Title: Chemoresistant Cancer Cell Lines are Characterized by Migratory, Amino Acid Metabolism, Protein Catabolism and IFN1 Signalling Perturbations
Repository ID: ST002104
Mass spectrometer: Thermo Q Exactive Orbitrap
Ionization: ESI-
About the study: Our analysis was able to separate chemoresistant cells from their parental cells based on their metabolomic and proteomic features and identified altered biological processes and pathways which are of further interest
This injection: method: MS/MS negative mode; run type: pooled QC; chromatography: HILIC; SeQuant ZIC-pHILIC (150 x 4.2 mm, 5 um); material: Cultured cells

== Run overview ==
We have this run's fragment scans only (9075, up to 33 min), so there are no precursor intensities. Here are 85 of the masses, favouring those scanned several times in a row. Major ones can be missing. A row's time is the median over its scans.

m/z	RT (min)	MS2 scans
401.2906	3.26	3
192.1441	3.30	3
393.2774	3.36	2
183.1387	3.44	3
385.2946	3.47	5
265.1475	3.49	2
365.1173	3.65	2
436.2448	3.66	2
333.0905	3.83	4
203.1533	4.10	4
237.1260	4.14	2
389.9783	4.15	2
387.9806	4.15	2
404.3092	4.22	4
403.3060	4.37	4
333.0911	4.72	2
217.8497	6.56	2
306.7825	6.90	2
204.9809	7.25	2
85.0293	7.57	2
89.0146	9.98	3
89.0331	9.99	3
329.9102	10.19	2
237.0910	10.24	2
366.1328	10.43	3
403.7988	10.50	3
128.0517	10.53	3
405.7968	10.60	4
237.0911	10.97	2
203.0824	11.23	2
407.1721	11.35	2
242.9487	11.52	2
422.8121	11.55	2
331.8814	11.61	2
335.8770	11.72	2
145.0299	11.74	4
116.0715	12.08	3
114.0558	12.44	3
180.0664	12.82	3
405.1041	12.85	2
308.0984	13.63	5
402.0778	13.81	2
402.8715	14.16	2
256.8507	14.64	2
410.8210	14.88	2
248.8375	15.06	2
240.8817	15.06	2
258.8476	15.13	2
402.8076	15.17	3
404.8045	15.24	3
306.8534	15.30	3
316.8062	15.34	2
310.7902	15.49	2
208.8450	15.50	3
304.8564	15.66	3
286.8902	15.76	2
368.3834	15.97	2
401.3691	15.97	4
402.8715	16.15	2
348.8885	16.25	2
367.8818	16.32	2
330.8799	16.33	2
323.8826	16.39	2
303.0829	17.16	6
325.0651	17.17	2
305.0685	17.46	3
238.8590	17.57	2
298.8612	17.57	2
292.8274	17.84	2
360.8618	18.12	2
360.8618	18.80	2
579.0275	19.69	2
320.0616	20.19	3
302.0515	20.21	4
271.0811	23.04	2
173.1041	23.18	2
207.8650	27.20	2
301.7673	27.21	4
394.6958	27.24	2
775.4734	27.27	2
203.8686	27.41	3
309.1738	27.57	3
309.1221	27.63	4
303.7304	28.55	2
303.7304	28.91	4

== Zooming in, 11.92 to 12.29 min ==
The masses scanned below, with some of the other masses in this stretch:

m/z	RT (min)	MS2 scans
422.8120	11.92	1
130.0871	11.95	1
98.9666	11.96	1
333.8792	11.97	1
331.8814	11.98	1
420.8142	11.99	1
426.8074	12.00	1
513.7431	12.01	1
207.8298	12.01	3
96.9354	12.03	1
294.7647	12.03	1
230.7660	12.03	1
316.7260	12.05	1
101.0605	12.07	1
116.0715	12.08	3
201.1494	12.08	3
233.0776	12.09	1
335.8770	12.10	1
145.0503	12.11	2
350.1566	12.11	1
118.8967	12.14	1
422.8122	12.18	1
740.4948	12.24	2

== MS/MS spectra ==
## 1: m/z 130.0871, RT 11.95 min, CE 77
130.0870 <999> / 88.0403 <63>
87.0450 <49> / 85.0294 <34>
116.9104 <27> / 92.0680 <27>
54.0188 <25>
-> C6H12NO2-; most likely C6H13NO2 as [M-H]-. No structure assigned.
Peak formulas, by exact mass: m/z 85.0294 C4H5O2- loss of C2H7N; m/z 87.0450 C4H7O2- loss of C2H5N; m/z 88.0403 C3H6NO2- loss of C3H6; m/z 130.0870 C6H12NO2- (precursor)

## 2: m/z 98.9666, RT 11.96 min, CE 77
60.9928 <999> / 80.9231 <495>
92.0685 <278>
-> Tentative composition CH2ClO3-. What was isolated is the M+2 isotope of that ion.

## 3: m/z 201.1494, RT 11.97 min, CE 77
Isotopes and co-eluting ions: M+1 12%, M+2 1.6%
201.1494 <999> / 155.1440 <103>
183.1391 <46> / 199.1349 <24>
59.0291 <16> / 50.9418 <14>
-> Composition C11H21O3-; not identified further.
Peak formulas, by exact mass: m/z 155.1440 C10H19O- loss of CH2O2; m/z 183.1391 C11H19O2- loss of H2O; m/z 201.1494 C11H21O3- (precursor)

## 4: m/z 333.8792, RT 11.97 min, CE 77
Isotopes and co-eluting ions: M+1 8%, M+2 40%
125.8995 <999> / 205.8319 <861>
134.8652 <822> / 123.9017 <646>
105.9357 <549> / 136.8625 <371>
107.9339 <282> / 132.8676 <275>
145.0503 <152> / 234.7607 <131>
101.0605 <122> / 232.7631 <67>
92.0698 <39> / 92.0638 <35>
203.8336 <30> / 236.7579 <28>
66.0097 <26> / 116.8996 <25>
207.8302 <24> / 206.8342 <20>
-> Likely inorganic or metal-containing ion.

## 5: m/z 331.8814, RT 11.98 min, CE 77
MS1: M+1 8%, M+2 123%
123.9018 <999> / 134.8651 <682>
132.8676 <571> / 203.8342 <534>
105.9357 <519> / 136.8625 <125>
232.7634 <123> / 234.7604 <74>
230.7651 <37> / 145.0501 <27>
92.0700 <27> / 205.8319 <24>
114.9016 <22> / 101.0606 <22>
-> Likely inorganic or metal-containing ion.

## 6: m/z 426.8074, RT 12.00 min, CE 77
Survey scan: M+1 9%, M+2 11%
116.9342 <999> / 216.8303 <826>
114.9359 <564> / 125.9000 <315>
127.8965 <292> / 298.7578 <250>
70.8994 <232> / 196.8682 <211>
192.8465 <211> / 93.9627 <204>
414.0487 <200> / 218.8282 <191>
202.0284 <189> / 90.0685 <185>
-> Likely inorganic or metal-containing ion.

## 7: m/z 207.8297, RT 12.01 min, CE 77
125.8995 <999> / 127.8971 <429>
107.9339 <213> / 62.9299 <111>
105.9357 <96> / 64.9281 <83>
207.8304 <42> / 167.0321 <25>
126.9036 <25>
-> Likely inorganic or metal-containing ion.

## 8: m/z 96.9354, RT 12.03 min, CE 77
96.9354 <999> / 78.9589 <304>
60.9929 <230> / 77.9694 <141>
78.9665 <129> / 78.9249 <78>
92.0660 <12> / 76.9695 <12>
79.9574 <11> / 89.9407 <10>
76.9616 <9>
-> Likely inorganic or metal-containing ion. The spectrum may be mixed.

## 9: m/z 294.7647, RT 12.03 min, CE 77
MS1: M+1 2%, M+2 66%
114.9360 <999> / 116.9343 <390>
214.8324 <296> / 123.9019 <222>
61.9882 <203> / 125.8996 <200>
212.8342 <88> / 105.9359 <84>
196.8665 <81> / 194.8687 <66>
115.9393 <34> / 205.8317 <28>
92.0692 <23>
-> Likely inorganic or metal-containing ion.

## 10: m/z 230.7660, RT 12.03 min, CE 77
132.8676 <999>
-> Likely inorganic or metal-containing ion.

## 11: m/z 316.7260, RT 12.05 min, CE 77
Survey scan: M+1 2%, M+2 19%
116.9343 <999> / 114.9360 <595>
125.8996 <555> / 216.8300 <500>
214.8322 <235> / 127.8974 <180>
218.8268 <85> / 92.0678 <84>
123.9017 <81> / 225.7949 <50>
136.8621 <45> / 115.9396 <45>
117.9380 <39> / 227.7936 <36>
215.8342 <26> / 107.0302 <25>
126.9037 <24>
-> Likely inorganic or metal-containing ion.

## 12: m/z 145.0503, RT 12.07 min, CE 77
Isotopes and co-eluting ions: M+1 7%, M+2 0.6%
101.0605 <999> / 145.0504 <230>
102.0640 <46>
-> Composition C6H9O4-; not identified further. Likely class: Fatty Acyls.
Peak formulas, by exact mass: m/z 101.0605 C5H9O2- loss of CO2; m/z 145.0504 C6H9O4- (precursor)

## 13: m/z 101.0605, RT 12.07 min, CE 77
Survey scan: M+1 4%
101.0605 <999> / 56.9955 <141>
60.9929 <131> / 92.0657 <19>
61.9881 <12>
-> Tentative composition C5H9O2-.

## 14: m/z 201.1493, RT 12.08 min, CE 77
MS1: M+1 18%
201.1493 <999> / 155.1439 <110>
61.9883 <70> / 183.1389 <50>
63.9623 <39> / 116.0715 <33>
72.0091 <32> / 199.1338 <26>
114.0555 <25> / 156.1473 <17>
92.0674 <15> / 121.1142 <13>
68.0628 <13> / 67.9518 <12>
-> Composition C11H21O3-; not identified further.

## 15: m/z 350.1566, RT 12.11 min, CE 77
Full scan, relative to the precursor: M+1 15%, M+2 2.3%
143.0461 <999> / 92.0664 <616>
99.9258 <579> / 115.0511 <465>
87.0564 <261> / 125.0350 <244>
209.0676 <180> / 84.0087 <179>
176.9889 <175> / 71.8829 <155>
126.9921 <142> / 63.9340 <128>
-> Unassigned.

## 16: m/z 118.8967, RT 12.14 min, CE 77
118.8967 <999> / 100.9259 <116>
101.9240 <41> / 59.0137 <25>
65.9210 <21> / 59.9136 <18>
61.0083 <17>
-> Likely inorganic or metal-containing ion.

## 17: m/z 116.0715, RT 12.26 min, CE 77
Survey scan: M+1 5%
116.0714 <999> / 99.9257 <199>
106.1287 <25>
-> Tentative composition C5H10NO2-. This scan alone may not settle the call.

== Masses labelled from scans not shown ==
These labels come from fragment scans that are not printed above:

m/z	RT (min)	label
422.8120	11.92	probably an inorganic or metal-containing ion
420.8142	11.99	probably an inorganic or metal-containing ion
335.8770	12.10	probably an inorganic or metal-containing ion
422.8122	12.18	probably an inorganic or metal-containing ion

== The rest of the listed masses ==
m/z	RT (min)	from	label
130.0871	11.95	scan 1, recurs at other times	probably C6H13NO2 [M-H]- (perhaps background, or a peak's tail)
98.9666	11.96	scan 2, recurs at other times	perhaps an isotope peak of CH2ClO3- (perhaps background, or a peak's tail)
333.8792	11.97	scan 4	probably an inorganic or metal-containing ion
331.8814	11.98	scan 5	probably an inorganic or metal-containing ion
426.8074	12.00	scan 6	probably an inorganic or metal-containing ion
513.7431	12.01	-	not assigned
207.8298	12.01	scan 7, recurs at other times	probably an inorganic or metal-containing ion (perhaps background, or a peak's tail)
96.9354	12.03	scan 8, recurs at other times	probably an inorganic or metal-containing ion (perhaps background, or a peak's tail)
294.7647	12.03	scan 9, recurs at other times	probably an inorganic or metal-containing ion (perhaps background, or a peak's tail)
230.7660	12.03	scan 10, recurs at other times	probably an inorganic or metal-containing ion (perhaps background, or a peak's tail)
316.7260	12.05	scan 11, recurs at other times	probably an inorganic or metal-containing ion (perhaps background, or a peak's tail)
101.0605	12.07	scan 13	tentatively C5H9O2-
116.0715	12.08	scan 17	tentatively C5H10NO2-
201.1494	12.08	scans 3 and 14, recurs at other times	C11H21O3- (perhaps background, or a peak's tail)
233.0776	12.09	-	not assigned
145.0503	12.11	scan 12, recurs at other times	C6H9O4- (perhaps background, or a peak's tail)
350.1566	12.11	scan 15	not assigned
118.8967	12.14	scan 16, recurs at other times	probably an inorganic or metal-containing ion (perhaps background, or a peak's tail)
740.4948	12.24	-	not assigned